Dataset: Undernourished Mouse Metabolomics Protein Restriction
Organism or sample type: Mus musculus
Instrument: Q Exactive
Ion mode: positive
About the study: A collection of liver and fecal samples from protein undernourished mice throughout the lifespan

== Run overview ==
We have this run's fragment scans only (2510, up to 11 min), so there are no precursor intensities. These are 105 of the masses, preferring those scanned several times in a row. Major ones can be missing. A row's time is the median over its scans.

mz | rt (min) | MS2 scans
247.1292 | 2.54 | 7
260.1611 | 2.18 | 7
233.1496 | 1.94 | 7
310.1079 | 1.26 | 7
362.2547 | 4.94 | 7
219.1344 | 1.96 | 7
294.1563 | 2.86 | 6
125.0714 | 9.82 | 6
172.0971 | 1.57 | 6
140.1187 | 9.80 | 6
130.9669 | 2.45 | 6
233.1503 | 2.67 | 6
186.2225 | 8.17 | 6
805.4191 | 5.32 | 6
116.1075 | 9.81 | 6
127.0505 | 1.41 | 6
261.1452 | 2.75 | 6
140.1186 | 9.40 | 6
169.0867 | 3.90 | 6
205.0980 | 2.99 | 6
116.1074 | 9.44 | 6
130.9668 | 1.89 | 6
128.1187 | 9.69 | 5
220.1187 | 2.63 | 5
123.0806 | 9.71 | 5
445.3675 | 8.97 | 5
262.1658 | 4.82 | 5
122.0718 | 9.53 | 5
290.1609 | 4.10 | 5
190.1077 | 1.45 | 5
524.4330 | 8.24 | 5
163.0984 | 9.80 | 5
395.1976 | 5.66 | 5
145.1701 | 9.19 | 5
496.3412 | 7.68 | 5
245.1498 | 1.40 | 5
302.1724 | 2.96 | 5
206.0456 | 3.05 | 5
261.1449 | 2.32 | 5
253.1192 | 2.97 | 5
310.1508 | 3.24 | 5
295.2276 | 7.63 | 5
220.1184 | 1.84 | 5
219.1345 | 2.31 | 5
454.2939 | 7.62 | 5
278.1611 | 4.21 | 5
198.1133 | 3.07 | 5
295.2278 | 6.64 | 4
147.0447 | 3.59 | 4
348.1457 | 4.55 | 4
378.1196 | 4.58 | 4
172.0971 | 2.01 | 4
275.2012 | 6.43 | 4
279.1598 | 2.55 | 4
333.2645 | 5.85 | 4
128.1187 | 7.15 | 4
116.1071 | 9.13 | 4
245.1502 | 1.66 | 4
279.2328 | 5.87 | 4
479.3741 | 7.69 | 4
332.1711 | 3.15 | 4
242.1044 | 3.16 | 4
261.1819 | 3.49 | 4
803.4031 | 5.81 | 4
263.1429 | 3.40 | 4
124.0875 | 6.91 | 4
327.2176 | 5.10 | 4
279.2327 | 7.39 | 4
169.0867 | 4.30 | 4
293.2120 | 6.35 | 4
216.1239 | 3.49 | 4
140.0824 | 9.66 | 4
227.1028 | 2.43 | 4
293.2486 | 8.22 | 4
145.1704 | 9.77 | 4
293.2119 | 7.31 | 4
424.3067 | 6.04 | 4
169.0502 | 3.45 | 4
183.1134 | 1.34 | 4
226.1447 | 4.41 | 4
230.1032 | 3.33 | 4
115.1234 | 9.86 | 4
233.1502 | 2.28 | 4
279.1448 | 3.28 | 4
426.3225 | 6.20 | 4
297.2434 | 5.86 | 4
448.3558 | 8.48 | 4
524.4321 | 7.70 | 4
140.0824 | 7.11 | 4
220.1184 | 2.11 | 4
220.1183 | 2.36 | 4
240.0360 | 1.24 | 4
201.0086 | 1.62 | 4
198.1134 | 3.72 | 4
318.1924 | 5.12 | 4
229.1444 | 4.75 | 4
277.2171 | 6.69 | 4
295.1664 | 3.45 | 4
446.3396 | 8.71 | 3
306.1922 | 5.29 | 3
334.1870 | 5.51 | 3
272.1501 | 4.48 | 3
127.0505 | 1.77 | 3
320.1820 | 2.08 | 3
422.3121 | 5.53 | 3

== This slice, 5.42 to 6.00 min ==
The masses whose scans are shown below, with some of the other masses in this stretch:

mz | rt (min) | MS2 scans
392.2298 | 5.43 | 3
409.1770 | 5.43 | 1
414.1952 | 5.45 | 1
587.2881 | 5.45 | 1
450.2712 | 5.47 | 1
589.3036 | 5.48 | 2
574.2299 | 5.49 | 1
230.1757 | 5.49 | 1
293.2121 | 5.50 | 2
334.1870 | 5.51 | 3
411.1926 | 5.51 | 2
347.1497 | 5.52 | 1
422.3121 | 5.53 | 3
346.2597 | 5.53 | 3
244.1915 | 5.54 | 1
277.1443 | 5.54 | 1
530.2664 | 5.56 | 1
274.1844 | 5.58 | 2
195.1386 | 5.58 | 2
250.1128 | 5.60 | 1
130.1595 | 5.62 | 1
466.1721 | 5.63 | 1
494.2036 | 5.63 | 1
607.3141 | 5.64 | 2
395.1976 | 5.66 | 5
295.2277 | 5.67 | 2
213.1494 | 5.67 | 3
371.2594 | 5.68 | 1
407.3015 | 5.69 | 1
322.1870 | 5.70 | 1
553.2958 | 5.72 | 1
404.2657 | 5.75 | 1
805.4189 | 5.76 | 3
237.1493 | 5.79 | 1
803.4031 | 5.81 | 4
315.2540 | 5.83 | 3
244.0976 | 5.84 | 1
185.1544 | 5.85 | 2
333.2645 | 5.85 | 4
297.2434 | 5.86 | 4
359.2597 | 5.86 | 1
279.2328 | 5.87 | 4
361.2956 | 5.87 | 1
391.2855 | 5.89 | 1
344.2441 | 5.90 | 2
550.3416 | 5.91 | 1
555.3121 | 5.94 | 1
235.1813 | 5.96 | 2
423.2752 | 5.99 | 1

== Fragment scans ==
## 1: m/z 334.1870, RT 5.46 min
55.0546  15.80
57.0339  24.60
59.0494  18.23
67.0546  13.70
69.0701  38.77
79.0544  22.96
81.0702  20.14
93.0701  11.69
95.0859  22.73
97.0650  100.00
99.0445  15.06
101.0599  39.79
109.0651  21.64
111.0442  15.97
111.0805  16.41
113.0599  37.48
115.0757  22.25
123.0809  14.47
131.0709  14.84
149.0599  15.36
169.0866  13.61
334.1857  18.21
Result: Ion C15H28NO7+, likely [M+NH4]+ of C15H24O7; structure open. (p = 0.91).
Assigned peaks: 55.0546 C4H7+ | 57.0339 C3H5O+ | 59.0494 C3H7O+ | 67.0546 C5H7+ | 69.0701 C5H9+ | 79.0544 C6H7+ | 81.0702 C6H9+ | 93.0701 C7H9+ | 95.0859 C7H11+ | 97.0650 C6H9O+ | 99.0445 C5H7O2+ | 101.0599 C5H9O2+ | 109.0651 C7H9O+ | 111.0442 C6H7O2+ | 111.0805 C7H11O+ | 113.0599 C6H9O2+ | 115.0757 C6H11O2+ | 123.0809 C8H11O+ | 131.0709 C6H11O3+ | 149.0599 C9H9O2+ | 169.0866 C9H13O3+ | 334.1857 C15H28NO7+ (precursor)
Ranked candidates for C15H24O7 [M+NH4]+: CC1(C)OCC(C2OC(C)(C)OC2C2OC(C)(C)OC2=O)O1 (11%) | none of these (89%)

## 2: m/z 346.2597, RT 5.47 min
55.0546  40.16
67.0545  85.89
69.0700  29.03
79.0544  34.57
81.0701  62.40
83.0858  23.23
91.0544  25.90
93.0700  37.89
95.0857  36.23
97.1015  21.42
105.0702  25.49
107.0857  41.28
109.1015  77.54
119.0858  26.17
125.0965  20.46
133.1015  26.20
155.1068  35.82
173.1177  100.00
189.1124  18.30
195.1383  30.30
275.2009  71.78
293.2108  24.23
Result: Ion C18H36NO5+, likely [M+NH4]+ of C18H32O5; structure open. (p = 0.97). Class: Fatty Acyls.
Assigned peaks: 55.0546 C4H7+ | 67.0545 C5H7+ | 69.0700 C5H9+ | 79.0544 C6H7+ | 81.0701 C6H9+ | 83.0858 C6H11+ | 91.0544 C7H7+ | 93.0700 C7H9+ | 95.0857 C7H11+ | 97.1015 C7H13+ | 105.0702 C8H9+ | 107.0857 C8H11+ | 109.1015 C8H13+ | 119.0858 C9H11+ | 125.0965 C8H13O+ | 133.1015 C10H13+ | 155.1068 C9H15O2+ | 173.1177 C9H17O3+ | 189.1124 C9H17O4+ | 275.2009 C18H27O2+ | 293.2108 C18H29O3+ loss of 2 H2O + NH3

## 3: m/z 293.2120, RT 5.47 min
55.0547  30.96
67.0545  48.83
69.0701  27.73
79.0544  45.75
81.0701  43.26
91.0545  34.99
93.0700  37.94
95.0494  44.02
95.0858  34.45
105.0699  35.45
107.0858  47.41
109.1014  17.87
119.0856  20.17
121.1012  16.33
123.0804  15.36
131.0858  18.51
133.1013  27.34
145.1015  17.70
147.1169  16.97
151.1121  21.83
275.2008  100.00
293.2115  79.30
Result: Elutes with scan 2, and the two masses fit one molecule, C18H32O5, as [M+NH4]+ there and [M+H-2H2O]+ here. So this ion is probably C18H29O3+.
Assigned peaks: 55.0547 C4H7+ | 67.0545 C5H7+ | 69.0701 C5H9+ | 79.0544 C6H7+ | 81.0701 C6H9+ | 91.0545 C7H7+ | 93.0700 C7H9+ | 95.0494 C6H7O+ | 95.0858 C7H11+ | 105.0699 C8H9+ | 107.0858 C8H11+ | 109.1014 C8H13+ | 119.0856 C9H11+ | 121.1012 C9H13+ | 123.0804 C8H11O+ | 131.0858 C10H11+ | 133.1013 C10H13+ | 145.1015 C11H13+ | 147.1169 C11H15+ | 151.1121 C10H15O+ | 275.2008 C18H27O2+ loss of H2O | 293.2115 C18H29O3+ (precursor)

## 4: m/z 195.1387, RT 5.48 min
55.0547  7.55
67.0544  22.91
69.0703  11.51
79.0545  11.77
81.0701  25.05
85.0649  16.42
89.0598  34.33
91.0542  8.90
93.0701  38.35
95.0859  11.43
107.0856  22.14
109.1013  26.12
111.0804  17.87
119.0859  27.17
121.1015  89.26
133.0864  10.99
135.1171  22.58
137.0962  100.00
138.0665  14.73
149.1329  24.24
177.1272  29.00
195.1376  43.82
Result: The ion is C12H19O2+. (p = 1.00).
Assigned peaks: 55.0547 C4H7+ | 67.0544 C5H7+ | 69.0703 C5H9+ | 79.0545 C6H7+ | 81.0701 C6H9+ | 85.0649 C5H9O+ | 91.0542 C7H7+ | 93.0701 C7H9+ | 95.0859 C7H11+ | 107.0856 C8H11+ loss of C4H8O2 | 109.1013 C8H13+ loss of C4H6O2 | 111.0804 C7H11O+ loss of C5H8O | 119.0859 C9H11+ loss of C3H8O2 | 121.1015 C9H13+ loss of C3H6O2 | 135.1171 C10H15+ loss of C2H4O2 | 137.0962 C9H13O+ loss of C3H6O | 149.1329 C11H17+ loss of CH2O2 | 177.1272 C12H17O+ loss of H2O | 195.1376 C12H19O2+ (precursor)

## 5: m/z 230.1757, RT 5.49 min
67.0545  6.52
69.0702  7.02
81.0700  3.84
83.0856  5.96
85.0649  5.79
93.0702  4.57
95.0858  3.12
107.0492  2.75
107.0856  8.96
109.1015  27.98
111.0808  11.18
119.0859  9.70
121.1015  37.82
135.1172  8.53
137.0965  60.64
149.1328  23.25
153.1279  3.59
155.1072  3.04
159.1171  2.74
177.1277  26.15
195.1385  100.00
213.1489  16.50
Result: Ion C12H24NO3+, likely [M+NH4]+ of C12H20O3; structure open. (p = 0.96). Class: Lactones.
Assigned peaks: 67.0545 C5H7+ | 69.0702 C5H9+ | 83.0856 C6H11+ | 85.0649 C5H9O+ | 93.0702 C7H9+ | 107.0856 C8H11+ | 109.1015 C8H13+ | 111.0808 C7H11O+ | 119.0859 C9H11+ | 121.1015 C9H13+ | 135.1172 C10H15+ | 137.0965 C9H13O+ | 149.1328 C11H17+ | 177.1277 C12H17O+ loss of 2 H2O + NH3 | 195.1385 C12H19O2+ loss of H2O + NH3 | 213.1489 C12H21O3+ loss of NH3

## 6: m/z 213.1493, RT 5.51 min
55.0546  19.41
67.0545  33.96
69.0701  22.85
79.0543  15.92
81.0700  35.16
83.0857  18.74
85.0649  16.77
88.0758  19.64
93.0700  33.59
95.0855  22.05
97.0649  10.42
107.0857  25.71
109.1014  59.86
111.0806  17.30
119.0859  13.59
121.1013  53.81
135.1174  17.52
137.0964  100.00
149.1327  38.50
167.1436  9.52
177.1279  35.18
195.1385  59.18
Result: The ion is C12H21O3+. (p = 1.00).
Assigned peaks: 55.0546 C4H7+ | 67.0545 C5H7+ | 69.0701 C5H9+ | 79.0543 C6H7+ | 81.0700 C6H9+ | 83.0857 C6H11+ | 85.0649 C5H9O+ | 93.0700 C7H9+ | 95.0855 C7H11+ | 97.0649 C6H9O+ | 107.0857 C8H11+ | 109.1014 C8H13+ | 111.0806 C7H11O+ | 119.0859 C9H11+ | 121.1013 C9H13+ loss of C3H8O3 | 135.1174 C10H15+ loss of C2H6O3 | 137.0964 C9H13O+ loss of C3H8O2 | 149.1327 C11H17+ loss of CH2O2 + H2O | 167.1436 C11H19O+ loss of CH2O2 | 177.1279 C12H17O+ loss of 2 H2O | 195.1385 C12H19O2+ loss of H2O

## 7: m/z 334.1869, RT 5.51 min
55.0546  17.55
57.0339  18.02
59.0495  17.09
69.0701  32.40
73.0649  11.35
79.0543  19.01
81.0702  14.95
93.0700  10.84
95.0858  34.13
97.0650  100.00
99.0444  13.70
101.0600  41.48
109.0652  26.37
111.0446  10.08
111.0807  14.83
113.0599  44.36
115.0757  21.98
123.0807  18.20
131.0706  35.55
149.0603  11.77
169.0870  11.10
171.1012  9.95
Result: Ion C15H28NO7+, likely [M+NH4]+ of C15H24O7; structure open. (p = 0.91).
Assigned peaks: 55.0546 C4H7+ | 57.0339 C3H5O+ | 59.0495 C3H7O+ | 69.0701 C5H9+ | 73.0649 C4H9O+ | 79.0543 C6H7+ | 81.0702 C6H9+ | 93.0700 C7H9+ | 95.0858 C7H11+ | 97.0650 C6H9O+ | 99.0444 C5H7O2+ | 101.0600 C5H9O2+ | 109.0652 C7H9O+ | 111.0446 C6H7O2+ | 111.0807 C7H11O+ | 113.0599 C6H9O2+ | 115.0757 C6H11O2+ | 123.0807 C8H11O+ | 131.0706 C6H11O3+ | 149.0603 C9H9O2+ | 169.0870 C9H13O3+ | 171.1012 C9H15O3+
Ranked candidates for C15H24O7 [M+NH4]+: CC1(C)OCC(C2OC(C)(C)OC2C2OC(C)(C)OC2=O)O1 (11%) | none of these (89%)

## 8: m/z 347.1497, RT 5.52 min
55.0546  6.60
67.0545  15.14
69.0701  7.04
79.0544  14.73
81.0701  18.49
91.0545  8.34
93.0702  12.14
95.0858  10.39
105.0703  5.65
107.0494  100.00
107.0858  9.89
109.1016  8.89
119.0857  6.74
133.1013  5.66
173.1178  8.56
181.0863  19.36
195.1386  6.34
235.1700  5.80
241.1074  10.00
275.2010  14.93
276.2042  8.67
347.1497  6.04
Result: Tentative composition C19H23O6+. (p = 0.80).
Assigned peaks: 55.0546 C4H7+ | 67.0545 C5H7+ | 69.0701 C5H9+ | 79.0544 C6H7+ | 81.0701 C6H9+ | 91.0545 C7H7+ | 93.0702 C7H9+ | 95.0858 C7H11+ | 105.0703 C8H9+ | 107.0494 C7H7O+ | 107.0858 C8H11+ | 109.1016 C8H13+ | 119.0857 C9H11+ | 133.1013 C10H13+ | 173.1178 C9H17O3+ | 181.0863 C10H13O3+ | 195.1386 C12H19O2+ | 241.1074 C12H17O5+ | 347.1497 C19H23O6+ (precursor)

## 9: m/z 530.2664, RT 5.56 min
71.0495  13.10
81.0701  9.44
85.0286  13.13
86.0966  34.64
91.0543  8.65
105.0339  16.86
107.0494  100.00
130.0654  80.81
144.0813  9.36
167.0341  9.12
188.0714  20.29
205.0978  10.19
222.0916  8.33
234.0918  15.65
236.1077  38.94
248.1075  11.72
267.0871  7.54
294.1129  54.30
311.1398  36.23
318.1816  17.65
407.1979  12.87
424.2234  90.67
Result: Ion C31H36N3O5+, likely [M+H]+ of C31H35N3O5; structure open. (p = 0.91).
Assigned peaks: 71.0495 C4H7O+ | 81.0701 C6H9+ | 85.0286 C4H5O2+ | 86.0966 C5H12N+ | 91.0543 C7H7+ | 105.0339 C7H5O+ | 107.0494 C7H7O+ | 130.0654 C9H8N+ | 144.0813 C10H10N+ | 167.0341 C8H7O4+ | 188.0714 C11H10NO2+ | 205.0978 C11H13N2O2+ | 222.0916 C15H12NO+ | 234.0918 C16H12NO+ | 236.1077 C16H14NO+ | 248.1075 C17H14NO+ | 294.1129 C18H16NO3+ | 311.1398 C18H19N2O3+ | 318.1816 C17H24N3O3+ | 407.1979 C24H27N2O4+ | 424.2234 C24H30N3O4+

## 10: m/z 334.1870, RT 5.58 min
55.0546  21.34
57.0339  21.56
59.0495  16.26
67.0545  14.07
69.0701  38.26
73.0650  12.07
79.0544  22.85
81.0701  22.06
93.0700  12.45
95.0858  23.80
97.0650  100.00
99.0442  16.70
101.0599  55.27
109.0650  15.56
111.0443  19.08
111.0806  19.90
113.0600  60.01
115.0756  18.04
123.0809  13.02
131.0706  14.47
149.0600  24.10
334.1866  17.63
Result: Ion C15H28NO7+, likely [M+NH4]+ of C15H24O7; structure open. (p = 0.91).
Assigned peaks: 55.0546 C4H7+ | 57.0339 C3H5O+ | 59.0495 C3H7O+ | 67.0545 C5H7+ | 69.0701 C5H9+ | 73.0650 C4H9O+ | 79.0544 C6H7+ | 81.0701 C6H9+ | 93.0700 C7H9+ | 95.0858 C7H11+ | 97.0650 C6H9O+ | 99.0442 C5H7O2+ | 101.0599 C5H9O2+ | 109.0650 C7H9O+ | 111.0443 C6H7O2+ | 111.0806 C7H11O+ | 113.0600 C6H9O2+ | 115.0756 C6H11O2+ | 123.0809 C8H11O+ | 131.0706 C6H11O3+ | 149.0600 C9H9O2+ | 334.1866 C15H28NO7+ (precursor)
Ranked candidates for C15H24O7 [M+NH4]+: CC1(C)OCC(C2OC(C)(C)OC2C2OC(C)(C)OC2=O)O1 (11%) | none of these (89%)

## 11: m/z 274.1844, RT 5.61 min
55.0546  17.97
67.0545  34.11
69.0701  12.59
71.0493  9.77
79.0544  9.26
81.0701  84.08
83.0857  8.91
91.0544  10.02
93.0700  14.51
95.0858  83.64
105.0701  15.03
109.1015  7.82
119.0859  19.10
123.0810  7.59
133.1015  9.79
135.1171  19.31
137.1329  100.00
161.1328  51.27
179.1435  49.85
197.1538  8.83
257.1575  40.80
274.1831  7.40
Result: The ion is C14H28NO2S+. (p = 0.96).
Assigned peaks: 55.0546 C4H7+ | 67.0545 C5H7+ | 69.0701 C5H9+ | 71.0493 C4H7O+ | 79.0544 C6H7+ | 81.0701 C6H9+ | 83.0857 C6H11+ | 91.0544 C7H7+ | 93.0700 C7H9+ | 95.0858 C7H11+ | 105.0701 C8H9+ | 109.1015 C8H13+ | 119.0859 C9H11+ | 123.0810 C8H11O+ | 133.1015 C10H13+ | 135.1171 C10H15+ | 137.1329 C10H17+ | 161.1328 C12H17+ | 179.1435 C12H19O+ | 197.1538 C12H21O2+ loss of C2H7NS | 257.1575 C14H25O2S+ loss of NH3 | 274.1831 C14H28NO2S+ (precursor)

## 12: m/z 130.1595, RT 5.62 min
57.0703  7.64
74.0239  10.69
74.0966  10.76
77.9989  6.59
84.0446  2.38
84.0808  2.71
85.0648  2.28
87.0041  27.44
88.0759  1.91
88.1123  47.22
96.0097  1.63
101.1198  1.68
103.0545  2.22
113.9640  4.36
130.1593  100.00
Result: The ion is C8H20N+. (p = 1.00). Class: Organonitrogen compounds.
Assigned peaks: 57.0703 C4H9+ loss of C4H11N | 74.0966 C4H12N+ loss of C4H8 | 88.1123 C5H14N+ loss of C3H6 | 130.1593 C8H20N+ (precursor)

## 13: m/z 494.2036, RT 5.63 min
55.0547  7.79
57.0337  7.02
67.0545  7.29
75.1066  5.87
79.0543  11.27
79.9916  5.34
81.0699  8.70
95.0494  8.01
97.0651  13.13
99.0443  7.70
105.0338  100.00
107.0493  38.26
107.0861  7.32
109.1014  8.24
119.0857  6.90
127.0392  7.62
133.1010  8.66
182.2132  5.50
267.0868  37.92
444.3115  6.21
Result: Tentative composition C24H32NO10+. (p = 0.65).
Assigned peaks: 55.0547 C4H7+ | 57.0337 C3H5O+ | 67.0545 C5H7+ | 79.0543 C6H7+ | 81.0699 C6H9+ | 95.0494 C6H7O+ | 97.0651 C6H9O+ | 99.0443 C5H7O2+ | 105.0338 C7H5O+ | 107.0493 C7H7O+ | 107.0861 C8H11+ | 109.1014 C8H13+ | 119.0857 C9H11+ | 127.0392 C6H7O3+ | 133.1010 C10H13+ | 267.0868 C13H15O6+

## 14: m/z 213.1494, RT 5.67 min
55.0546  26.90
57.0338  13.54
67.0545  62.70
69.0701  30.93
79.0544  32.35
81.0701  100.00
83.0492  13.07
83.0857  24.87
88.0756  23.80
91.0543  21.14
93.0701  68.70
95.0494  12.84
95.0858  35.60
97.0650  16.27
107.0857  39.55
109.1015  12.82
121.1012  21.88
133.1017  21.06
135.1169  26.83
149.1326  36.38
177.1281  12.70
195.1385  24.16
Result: The ion is C12H21O3+. (p = 1.00).
Assigned peaks: 55.0546 C4H7+ | 57.0338 C3H5O+ | 67.0545 C5H7+ | 69.0701 C5H9+ | 79.0544 C6H7+ | 81.0701 C6H9+ | 83.0492 C5H7O+ | 83.0857 C6H11+ | 91.0543 C7H7+ | 93.0701 C7H9+ | 95.0494 C6H7O+ | 95.0858 C7H11+ | 97.0650 C6H9O+ | 107.0857 C8H11+ | 109.1015 C8H13+ | 121.1012 C9H13+ loss of C3H8O3 | 133.1017 C10H13+ | 135.1169 C10H15+ loss of C2H6O3 | 149.1326 C11H17+ loss of CH2O2 + H2O | 177.1281 C12H17O+ loss of 2 H2O | 195.1385 C12H19O2+ loss of H2O

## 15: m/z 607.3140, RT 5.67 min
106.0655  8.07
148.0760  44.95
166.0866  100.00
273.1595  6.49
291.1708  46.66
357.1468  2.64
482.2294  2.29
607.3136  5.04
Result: The ion is C33H43N4O7+. (p = 0.97). Class: Tetrapyrroles and derivatives.
Assigned peaks: 106.0655 C7H8N+ | 148.0760 C9H10NO+ | 166.0866 C9H12NO2+ | 273.1595 C16H21N2O2+ | 291.1708 C16H23N2O3+ | 607.3136 C33H43N4O7+ (precursor)

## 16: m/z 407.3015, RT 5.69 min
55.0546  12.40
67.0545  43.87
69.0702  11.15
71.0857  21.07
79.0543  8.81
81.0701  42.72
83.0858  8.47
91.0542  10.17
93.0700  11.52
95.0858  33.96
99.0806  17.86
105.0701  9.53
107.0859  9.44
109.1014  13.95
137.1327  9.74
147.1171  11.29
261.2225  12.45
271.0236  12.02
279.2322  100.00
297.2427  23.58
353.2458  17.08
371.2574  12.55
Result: Tentative composition C21H43O7+. (p = 0.65).
Assigned peaks: 55.0546 C4H7+ | 67.0545 C5H7+ | 69.0702 C5H9+ | 71.0857 C5H11+ | 79.0543 C6H7+ | 81.0701 C6H9+ | 83.0858 C6H11+ | 91.0542 C7H7+ | 93.0700 C7H9+ | 95.0858 C7H11+ | 99.0806 C6H11O+ | 105.0701 C8H9+ | 107.0859 C8H11+ | 109.1014 C8H13+ | 137.1327 C10H17+ | 147.1171 C11H15+ | 261.2225 C18H29O+ | 279.2322 C18H31O2+ | 297.2427 C18H33O3+

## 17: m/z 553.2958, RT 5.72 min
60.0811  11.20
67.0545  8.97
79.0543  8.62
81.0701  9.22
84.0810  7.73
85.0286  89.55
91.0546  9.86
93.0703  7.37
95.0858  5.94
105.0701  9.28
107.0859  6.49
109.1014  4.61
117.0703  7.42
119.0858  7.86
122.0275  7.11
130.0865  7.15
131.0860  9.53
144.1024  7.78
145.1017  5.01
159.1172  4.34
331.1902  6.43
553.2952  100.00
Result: Small ions: 145.1017 C11H13+, 144.1024 C7H14NO2+, 131.0860 C10H11+, 130.0865 C6H12NO2+, 119.0858 C9H11+, 117.0703 C9H9+, 109.1014 C8H13+, 107.0859 C8H11+, 105.0701 C8H9+, 95.0858 C7H11+, 93.0703 C7H9+, 91.0546 C7H7+, 85.0286 C4H5O2+, 84.0810 C5H10N+, 81.0701 C6H9+, 79.0543 C6H7+, 67.0545 C5H7+, 60.0811 C3H10N+. Possible markers: 85.0286 (the acylcarnitine marker). Ranked ion formulas (unconfirmed): C28H45N2O7S+ 0.43.

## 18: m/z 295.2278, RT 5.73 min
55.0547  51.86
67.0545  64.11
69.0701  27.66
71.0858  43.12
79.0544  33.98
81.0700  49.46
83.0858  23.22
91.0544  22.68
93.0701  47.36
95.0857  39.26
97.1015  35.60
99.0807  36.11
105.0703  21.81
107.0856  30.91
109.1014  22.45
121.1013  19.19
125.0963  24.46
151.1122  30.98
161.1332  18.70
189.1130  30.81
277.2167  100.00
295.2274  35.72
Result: The ion is C18H31O3+. (p = 1.00).
Assigned peaks: 55.0547 C4H7+ | 67.0545 C5H7+ | 69.0701 C5H9+ | 71.0858 C5H11+ | 79.0544 C6H7+ | 81.0700 C6H9+ | 83.0858 C6H11+ | 91.0544 C7H7+ | 93.0701 C7H9+ | 95.0857 C7H11+ | 97.1015 C7H13+ | 99.0807 C6H11O+ | 105.0703 C8H9+ | 107.0856 C8H11+ | 109.1014 C8H13+ | 121.1013 C9H13+ | 125.0963 C8H13O+ | 151.1122 C10H15O+ | 161.1332 C12H17+ | 277.2167 C18H29O2+ loss of H2O | 295.2274 C18H31O3+ (precursor)

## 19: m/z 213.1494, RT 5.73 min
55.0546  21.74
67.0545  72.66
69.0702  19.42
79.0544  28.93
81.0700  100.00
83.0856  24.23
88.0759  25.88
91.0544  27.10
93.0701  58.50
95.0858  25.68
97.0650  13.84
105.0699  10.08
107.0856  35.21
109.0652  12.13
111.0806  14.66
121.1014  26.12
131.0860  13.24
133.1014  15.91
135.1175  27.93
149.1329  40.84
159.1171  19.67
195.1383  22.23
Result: The ion is C12H21O3+. (p = 1.00).
Assigned peaks: 55.0546 C4H7+ | 67.0545 C5H7+ | 69.0702 C5H9+ | 79.0544 C6H7+ | 81.0700 C6H9+ | 83.0856 C6H11+ | 91.0544 C7H7+ | 93.0701 C7H9+ | 95.0858 C7H11+ | 97.0650 C6H9O+ | 105.0699 C8H9+ | 107.0856 C8H11+ | 109.0652 C7H9O+ | 111.0806 C7H11O+ | 121.1014 C9H13+ loss of C3H8O3 | 131.0860 C10H11+ | 133.1014 C10H13+ | 135.1175 C10H15+ loss of C2H6O3 | 149.1329 C11H17+ loss of CH2O2 + H2O | 159.1171 C12H15+ loss of 3 H2O | 195.1383 C12H19O2+ loss of H2O

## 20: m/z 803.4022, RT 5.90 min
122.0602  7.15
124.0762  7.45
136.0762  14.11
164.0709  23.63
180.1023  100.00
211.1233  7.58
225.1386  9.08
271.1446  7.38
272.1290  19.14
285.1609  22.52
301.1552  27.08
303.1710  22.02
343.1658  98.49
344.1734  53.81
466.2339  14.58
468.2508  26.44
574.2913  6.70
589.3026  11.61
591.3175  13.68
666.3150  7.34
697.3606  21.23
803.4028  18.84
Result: Small ions: 136.0762 C8H10NO+, 124.0762 C7H10NO+, 122.0602 C7H8NO+.

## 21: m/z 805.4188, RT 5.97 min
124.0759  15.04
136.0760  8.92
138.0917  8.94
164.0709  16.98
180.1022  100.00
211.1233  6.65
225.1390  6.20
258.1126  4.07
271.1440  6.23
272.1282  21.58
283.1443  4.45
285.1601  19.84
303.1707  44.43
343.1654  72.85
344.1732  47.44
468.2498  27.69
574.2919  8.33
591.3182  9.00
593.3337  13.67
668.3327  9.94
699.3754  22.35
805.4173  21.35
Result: Small ions: 138.0917 C8H12NO+, 136.0760 C8H10NO+, 124.0759 C7H10NO+.

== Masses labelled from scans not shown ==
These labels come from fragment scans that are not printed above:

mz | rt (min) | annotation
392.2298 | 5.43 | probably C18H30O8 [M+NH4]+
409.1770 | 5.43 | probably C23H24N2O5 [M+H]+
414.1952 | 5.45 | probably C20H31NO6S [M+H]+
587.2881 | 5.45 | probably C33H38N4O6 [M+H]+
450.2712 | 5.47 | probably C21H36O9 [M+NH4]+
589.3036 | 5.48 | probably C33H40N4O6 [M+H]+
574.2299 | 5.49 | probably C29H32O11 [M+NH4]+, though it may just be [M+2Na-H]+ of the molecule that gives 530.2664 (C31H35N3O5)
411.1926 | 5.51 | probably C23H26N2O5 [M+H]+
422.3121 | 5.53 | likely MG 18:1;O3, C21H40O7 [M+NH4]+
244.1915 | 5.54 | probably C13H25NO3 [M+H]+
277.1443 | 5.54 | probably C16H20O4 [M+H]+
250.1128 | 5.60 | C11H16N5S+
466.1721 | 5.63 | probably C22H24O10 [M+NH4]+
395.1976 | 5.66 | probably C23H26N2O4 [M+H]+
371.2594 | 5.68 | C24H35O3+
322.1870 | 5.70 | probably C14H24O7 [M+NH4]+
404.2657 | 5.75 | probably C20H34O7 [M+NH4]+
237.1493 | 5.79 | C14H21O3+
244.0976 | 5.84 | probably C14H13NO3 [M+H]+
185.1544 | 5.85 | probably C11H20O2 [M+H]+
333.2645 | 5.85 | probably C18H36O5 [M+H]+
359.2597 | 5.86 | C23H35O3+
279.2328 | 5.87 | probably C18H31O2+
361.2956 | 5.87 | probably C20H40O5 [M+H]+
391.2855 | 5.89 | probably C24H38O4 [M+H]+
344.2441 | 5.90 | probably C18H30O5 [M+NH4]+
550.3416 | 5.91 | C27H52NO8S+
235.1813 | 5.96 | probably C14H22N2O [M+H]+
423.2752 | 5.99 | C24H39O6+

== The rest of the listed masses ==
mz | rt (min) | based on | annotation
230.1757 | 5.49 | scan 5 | probably C12H20O3 [M+NH4]+
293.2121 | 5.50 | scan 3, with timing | probably [M+H-2H2O]+ of the molecule that gives 346.2597 (C18H32O5)
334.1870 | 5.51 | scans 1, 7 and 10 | probably C15H24O7 [M+NH4]+
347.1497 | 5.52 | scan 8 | tentatively C19H23O6+
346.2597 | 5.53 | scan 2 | probably C18H32O5 [M+NH4]+
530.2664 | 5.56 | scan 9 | probably C31H35N3O5 [M+H]+
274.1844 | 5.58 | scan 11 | C14H28NO2S+
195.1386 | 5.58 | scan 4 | C12H19O2+
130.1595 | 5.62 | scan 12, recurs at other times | C8H20N+ (perhaps background, or a peak's tail)
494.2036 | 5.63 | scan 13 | tentatively C24H32NO10+
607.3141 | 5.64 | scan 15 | C33H43N4O7+
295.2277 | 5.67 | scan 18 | C18H31O3+
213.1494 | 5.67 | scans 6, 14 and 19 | C12H21O3+
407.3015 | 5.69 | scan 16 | tentatively C21H43O7+
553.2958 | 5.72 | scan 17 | no label
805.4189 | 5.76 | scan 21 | no label
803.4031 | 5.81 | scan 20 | no label
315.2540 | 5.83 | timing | probably [M+H-H2O]+ of the molecule that gives 333.2645 (C18H36O5)
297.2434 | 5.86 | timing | probably [M+H-2H2O]+ of the molecule that gives 333.2645 (C18H36O5)
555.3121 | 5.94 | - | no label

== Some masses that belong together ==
- At 5.53 min, 2 masses probably come from one molecule, C18H32O5: 346.2597 [M+NH4]+ and 293.2121 [M+H-2H2O]+.
- At 5.85 min, 3 masses probably come from one molecule, C18H36O5: 333.2645 [M+H]+, 315.2540 [M+H-H2O]+ and 297.2434 [M+H-2H2O]+.